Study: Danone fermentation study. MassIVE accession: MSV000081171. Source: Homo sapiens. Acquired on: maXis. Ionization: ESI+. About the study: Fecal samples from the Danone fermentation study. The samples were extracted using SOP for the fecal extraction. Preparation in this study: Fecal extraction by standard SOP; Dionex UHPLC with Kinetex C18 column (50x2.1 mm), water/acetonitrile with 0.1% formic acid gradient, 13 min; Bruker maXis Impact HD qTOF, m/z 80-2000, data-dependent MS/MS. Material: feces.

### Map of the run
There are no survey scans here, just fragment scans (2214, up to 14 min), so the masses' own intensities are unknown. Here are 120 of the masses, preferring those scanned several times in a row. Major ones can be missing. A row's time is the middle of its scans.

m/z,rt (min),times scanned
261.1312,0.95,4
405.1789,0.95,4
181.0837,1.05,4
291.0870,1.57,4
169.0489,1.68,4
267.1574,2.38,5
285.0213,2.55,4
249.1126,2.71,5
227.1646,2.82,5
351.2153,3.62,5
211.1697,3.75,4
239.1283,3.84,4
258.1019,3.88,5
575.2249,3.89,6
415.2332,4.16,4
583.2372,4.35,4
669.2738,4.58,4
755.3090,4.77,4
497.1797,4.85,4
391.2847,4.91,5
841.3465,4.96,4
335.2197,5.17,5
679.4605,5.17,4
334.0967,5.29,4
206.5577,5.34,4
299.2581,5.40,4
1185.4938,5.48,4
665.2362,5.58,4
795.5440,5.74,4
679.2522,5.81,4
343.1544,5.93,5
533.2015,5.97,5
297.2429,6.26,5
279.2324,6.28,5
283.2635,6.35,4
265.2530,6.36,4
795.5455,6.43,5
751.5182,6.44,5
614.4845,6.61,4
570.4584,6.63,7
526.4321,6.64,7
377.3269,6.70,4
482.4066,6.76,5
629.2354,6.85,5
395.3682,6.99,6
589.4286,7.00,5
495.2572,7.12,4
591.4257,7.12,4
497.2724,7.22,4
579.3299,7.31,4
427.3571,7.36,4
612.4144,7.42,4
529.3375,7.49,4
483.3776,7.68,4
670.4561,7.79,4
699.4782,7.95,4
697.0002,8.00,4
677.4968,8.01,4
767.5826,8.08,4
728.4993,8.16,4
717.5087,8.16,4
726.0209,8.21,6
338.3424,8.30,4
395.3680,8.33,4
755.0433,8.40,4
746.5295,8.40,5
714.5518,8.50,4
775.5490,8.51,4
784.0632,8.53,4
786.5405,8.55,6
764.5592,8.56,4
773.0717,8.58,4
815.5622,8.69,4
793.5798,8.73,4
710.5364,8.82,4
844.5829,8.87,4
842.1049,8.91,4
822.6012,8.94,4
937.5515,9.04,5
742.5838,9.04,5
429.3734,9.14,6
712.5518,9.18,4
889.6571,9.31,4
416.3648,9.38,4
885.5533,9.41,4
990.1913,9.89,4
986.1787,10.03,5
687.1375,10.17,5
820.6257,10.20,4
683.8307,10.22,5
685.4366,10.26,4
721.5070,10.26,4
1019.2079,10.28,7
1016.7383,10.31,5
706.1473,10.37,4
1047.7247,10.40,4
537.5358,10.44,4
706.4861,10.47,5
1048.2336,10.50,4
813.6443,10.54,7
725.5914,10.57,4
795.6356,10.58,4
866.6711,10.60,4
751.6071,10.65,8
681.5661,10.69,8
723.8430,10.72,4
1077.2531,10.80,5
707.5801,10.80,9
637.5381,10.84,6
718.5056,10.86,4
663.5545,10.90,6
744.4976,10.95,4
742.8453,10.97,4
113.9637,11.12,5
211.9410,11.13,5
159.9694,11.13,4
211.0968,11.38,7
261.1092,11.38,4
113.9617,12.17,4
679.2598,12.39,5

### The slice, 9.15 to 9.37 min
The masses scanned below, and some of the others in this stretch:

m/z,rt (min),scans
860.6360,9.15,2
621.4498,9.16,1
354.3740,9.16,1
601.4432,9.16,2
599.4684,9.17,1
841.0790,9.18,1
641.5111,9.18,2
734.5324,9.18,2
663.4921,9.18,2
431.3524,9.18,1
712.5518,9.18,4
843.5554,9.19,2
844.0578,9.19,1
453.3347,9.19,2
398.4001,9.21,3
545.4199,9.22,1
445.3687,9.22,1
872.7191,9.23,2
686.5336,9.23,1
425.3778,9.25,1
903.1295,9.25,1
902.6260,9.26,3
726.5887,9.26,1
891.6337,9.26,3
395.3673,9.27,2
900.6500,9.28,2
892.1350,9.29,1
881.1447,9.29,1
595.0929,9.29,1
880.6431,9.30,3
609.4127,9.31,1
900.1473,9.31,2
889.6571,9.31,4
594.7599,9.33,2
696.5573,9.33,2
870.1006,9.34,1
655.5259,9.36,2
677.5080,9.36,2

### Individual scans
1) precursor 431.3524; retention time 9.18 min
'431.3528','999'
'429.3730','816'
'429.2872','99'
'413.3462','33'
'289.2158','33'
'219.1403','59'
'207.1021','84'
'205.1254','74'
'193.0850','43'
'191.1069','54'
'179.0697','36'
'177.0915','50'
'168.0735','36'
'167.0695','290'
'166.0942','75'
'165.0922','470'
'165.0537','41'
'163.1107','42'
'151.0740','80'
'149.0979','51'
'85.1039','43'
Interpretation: Ion formula probably C28H47O3+. A better scan would help confirm this.

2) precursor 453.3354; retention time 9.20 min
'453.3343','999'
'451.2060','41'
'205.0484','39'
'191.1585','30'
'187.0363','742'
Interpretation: Ion formula probably C30H45O3+. A better scan would help confirm this.

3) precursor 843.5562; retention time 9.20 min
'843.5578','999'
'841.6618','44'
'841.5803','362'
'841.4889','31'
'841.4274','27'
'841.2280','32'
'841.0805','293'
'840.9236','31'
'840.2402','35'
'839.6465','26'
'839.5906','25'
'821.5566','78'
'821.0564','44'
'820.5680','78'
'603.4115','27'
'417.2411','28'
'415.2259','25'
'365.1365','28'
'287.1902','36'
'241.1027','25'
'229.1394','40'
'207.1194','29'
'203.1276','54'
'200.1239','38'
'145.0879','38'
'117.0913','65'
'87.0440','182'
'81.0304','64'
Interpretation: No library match. Formula: undetermined. By mass alone: 117.0913 C6H13O2+, 87.0440 C4H7O2+.

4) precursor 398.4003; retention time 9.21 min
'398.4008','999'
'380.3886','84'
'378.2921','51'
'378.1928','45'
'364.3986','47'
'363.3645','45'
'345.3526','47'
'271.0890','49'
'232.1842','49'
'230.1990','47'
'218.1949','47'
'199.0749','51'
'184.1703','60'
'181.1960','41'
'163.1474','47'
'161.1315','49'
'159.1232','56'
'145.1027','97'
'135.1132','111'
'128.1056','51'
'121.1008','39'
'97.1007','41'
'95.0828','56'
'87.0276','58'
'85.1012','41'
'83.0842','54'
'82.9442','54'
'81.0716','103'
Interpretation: Ion formula probably C25H52NO2+. A better scan would help confirm this.

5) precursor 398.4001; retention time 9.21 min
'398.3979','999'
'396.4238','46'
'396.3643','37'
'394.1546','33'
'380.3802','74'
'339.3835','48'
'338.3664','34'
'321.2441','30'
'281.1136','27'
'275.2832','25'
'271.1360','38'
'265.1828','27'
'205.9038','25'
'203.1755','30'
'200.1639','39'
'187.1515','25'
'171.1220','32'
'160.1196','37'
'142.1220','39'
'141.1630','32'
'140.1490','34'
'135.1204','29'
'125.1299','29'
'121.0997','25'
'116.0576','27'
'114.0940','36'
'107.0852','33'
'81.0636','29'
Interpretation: Composition C25H52NO2+; not identified further. A better scan would help confirm this.

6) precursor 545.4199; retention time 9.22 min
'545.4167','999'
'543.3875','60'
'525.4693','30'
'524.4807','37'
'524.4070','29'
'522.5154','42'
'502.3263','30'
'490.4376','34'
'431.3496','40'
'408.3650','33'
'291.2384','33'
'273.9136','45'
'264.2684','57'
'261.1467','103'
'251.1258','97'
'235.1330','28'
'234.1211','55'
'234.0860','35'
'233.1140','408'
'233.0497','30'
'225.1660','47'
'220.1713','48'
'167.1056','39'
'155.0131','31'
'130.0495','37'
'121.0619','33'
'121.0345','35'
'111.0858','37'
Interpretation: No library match. Formula: undetermined. By mass alone: 130.0495 C5H8NO3+.

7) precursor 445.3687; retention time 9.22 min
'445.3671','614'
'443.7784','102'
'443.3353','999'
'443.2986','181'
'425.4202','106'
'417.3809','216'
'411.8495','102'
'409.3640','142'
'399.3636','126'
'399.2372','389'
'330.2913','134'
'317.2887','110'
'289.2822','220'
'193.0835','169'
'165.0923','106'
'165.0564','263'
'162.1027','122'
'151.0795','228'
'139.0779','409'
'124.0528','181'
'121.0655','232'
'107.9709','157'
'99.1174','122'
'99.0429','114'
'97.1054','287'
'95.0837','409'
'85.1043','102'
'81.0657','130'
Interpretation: Ion formula probably C29H49O3+. A better scan would help confirm this. Much of the strong signal is not assigned to this ion.

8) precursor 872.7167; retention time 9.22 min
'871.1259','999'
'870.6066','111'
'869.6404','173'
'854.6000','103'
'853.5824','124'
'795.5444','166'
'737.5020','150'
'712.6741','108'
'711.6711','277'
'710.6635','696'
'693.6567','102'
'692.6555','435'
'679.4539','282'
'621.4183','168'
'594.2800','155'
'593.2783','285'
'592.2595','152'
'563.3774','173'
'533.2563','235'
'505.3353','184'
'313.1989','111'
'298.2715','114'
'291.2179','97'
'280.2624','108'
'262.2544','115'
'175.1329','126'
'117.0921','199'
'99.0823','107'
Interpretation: Composition C50H98NO10+; not identified further. A better scan would help confirm this.

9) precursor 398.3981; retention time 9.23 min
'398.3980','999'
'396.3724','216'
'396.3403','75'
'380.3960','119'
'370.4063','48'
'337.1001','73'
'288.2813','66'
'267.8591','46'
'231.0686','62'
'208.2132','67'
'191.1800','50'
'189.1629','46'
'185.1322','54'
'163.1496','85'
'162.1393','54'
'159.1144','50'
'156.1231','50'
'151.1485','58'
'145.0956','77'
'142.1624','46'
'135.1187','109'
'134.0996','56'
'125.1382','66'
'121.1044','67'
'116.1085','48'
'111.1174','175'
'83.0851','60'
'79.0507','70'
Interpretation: Ion formula probably C25H52NO2+. A better scan would help confirm this.

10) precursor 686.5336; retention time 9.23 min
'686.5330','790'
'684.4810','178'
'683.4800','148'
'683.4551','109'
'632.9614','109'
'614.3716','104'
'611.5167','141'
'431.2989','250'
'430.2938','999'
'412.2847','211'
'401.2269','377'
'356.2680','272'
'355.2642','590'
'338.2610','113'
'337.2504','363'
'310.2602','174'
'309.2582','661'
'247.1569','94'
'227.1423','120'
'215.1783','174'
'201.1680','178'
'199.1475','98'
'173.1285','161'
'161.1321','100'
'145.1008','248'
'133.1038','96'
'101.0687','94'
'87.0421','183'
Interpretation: Composition C42H72NO6+; not identified further. A better scan would help confirm this.

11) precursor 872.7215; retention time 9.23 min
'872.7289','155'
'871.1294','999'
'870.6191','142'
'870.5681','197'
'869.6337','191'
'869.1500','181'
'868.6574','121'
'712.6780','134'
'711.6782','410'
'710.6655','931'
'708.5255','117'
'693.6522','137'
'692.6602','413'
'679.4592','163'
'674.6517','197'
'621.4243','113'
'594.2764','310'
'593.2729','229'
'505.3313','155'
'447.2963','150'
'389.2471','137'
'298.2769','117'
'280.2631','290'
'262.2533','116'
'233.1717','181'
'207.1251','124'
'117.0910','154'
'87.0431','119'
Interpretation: Composition C50H98NO10+; not identified further. A better scan would help confirm this.

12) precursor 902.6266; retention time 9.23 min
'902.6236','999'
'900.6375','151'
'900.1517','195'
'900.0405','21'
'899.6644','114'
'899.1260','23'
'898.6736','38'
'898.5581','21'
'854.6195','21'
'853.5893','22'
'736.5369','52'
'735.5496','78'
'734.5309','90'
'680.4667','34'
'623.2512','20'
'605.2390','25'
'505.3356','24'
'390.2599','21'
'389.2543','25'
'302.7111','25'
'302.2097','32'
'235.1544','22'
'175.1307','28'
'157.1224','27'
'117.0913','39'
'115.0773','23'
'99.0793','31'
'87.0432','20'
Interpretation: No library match. Formula: undetermined. By mass alone: 157.1224 C9H17O2+, 117.0913 C6H13O2+.

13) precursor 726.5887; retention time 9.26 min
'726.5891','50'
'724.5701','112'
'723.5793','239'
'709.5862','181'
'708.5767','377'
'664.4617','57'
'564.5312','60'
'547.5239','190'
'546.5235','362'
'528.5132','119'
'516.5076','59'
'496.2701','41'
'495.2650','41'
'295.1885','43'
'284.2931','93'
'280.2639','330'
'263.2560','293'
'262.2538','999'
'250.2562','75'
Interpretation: Tentatively the lipid HexCer 36:2;O2 (C42H79NO8, [M+H]+).
Peak assignments:
  m/z 262.2538 C18H32N+
  m/z 280.2639 C18H34NO+
  m/z 528.5132 C36H66NO+
  m/z 546.5235 C36H68NO2+
  m/z 547.5239 C40H67+
  m/z 708.5767 C42H78NO7+ (loss of H2O)
  m/z 709.5862 C42H79NO7+•
  m/z 726.5891 C42H80NO8+ (precursor)

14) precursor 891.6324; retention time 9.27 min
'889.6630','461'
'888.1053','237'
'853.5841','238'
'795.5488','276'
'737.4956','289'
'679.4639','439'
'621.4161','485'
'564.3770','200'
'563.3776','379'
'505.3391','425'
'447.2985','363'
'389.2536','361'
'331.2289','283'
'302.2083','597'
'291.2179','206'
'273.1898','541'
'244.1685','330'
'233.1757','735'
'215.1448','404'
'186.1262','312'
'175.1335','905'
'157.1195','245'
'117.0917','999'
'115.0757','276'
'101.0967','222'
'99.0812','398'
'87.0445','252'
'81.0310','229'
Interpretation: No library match. Formula: undetermined. By mass alone: 117.0917 C6H13O2+, 115.0757 C6H11O2+, 101.0967 C6H13O+, 87.0445 C4H7O2+.

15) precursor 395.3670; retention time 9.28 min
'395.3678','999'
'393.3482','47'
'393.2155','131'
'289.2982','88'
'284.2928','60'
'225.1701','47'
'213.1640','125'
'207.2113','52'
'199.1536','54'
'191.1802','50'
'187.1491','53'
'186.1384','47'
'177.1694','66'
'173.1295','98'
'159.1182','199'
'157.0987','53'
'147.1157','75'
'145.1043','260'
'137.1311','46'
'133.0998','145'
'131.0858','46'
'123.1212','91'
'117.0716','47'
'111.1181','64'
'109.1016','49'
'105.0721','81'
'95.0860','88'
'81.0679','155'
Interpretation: Ion formula probably C29H47+. A better scan would help confirm this.

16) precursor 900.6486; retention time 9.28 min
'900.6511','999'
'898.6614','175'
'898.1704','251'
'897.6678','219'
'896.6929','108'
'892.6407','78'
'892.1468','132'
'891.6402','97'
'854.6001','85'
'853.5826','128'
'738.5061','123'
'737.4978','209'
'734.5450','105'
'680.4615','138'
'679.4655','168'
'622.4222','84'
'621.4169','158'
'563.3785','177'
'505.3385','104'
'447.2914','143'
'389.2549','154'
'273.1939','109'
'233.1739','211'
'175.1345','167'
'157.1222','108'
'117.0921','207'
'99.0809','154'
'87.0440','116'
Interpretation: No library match. Formula: undetermined. By mass alone: 157.1222 C9H17O2+, 99.0809 C6H11O+, 87.0440 C4H7O2+.

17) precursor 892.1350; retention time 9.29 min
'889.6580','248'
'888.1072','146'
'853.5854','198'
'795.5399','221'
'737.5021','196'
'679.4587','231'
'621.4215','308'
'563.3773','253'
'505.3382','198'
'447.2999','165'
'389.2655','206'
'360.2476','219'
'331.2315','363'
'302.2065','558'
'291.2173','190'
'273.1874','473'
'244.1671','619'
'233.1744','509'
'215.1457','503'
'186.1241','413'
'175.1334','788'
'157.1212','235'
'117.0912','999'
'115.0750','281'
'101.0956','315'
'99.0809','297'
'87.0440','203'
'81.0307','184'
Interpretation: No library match. Formula: undetermined. By mass alone: 117.0912 C6H13O2+, 115.0750 C6H11O2+, 99.0809 C6H11O+, 87.0440 C4H7O2+.

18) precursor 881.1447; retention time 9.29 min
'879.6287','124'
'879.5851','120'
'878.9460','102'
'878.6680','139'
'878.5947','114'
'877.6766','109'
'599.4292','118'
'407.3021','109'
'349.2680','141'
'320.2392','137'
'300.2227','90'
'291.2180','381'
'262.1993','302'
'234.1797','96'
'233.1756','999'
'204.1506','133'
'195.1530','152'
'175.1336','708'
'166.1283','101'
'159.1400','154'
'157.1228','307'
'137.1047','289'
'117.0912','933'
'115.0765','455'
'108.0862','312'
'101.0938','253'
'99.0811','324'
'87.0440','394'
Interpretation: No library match. Formula: undetermined. By mass alone: 157.1228 C9H17O2+, 117.0912 C6H13O2+, 87.0440 C4H7O2+.

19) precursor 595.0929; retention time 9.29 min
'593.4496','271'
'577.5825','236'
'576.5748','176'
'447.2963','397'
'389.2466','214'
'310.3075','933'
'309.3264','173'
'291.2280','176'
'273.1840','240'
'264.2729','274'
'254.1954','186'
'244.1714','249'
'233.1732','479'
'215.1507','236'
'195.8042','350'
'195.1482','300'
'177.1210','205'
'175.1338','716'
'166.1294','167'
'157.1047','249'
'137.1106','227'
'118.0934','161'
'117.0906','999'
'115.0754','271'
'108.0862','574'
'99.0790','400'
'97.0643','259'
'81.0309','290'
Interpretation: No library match. Formula: undetermined. By mass alone: 117.0906 C6H13O2+, 115.0754 C6H11O2+.

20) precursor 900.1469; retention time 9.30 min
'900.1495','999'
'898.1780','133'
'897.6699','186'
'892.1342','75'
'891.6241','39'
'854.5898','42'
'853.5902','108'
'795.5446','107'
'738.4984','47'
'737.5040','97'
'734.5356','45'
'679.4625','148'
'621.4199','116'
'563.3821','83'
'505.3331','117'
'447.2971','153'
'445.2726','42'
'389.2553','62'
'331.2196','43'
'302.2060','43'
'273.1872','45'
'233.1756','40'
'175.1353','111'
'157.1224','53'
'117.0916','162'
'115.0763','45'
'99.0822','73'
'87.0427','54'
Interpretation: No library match. Formula: undetermined. By mass alone: 157.1224 C9H17O2+, 117.0916 C6H13O2+.

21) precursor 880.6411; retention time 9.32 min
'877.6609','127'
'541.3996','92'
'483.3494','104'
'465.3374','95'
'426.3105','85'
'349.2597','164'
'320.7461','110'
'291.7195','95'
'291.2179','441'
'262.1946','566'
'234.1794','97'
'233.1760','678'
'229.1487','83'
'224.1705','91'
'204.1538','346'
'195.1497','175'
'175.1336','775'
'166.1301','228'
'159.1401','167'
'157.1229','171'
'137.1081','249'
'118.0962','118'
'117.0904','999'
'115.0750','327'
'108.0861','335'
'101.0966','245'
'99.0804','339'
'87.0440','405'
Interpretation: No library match. Formula: undetermined. By mass alone: 157.1229 C9H17O2+, 115.0750 C6H11O2+, 101.0966 C6H13O+, 99.0804 C6H11O+, 87.0440 C4H7O2+.

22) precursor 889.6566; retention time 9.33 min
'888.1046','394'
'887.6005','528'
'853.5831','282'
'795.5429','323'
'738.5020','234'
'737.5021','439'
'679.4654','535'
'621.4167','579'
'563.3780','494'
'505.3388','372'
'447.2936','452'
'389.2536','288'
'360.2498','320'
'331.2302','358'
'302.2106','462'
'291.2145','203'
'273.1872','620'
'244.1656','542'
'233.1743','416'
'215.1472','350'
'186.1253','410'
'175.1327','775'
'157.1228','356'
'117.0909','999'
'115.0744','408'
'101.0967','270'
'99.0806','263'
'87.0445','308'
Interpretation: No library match. Formula: undetermined. By mass alone: 157.1228 C9H17O2+, 117.0909 C6H13O2+, 101.0967 C6H13O+, 99.0806 C6H11O+, 87.0445 C4H7O2+.

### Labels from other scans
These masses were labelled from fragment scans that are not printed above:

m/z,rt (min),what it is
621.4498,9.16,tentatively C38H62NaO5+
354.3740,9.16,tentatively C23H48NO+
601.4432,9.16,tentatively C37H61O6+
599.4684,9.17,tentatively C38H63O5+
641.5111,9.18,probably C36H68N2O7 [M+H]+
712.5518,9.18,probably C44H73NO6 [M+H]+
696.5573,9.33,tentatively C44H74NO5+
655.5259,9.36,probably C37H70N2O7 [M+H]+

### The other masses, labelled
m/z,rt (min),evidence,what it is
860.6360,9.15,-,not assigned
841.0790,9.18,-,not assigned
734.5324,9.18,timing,probably [M+Na]+ of the molecule that gives 712.5518 (C44H73NO6)
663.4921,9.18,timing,probably [M+Na]+ of the molecule that gives 641.5111 (C36H68N2O7)
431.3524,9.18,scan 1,tentatively C28H47O3+
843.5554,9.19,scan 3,not assigned
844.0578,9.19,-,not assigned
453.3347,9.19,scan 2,tentatively C30H45O3+
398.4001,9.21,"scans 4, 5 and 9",tentatively C25H52NO2+
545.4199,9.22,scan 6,not assigned
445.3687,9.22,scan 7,tentatively C29H49O3+ (the spectrum may be mixed)
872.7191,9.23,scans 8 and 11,probably C50H98NO10+
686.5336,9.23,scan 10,probably C42H72NO6+
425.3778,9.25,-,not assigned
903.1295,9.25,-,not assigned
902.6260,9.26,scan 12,not assigned
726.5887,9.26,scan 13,"tentatively HexCer 36:2;O2, C42H79NO8 [M+H]+"
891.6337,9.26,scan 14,not assigned
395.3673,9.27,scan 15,tentatively C29H47+
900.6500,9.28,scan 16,not assigned
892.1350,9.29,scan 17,not assigned
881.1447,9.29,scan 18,not assigned
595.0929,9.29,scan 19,not assigned
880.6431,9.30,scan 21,not assigned
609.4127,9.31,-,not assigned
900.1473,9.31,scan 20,not assigned
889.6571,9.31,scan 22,not assigned
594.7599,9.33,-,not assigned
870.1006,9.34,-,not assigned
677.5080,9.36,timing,probably [M+Na]+ of the molecule that gives 655.5259 (C37H70N2O7)

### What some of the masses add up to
- At 9.18 min, 2 masses probably come from one molecule, C36H68N2O7: 641.5111 [M+H]+ and 663.4921 [M+Na]+.
- At 9.18 min, 2 masses probably come from one molecule, C44H73NO6: 712.5518 [M+H]+ and 734.5324 [M+Na]+.
- At 9.36 min, 2 masses probably come from one molecule, C37H70N2O7: 655.5259 [M+H]+ and 677.5080 [M+Na]+.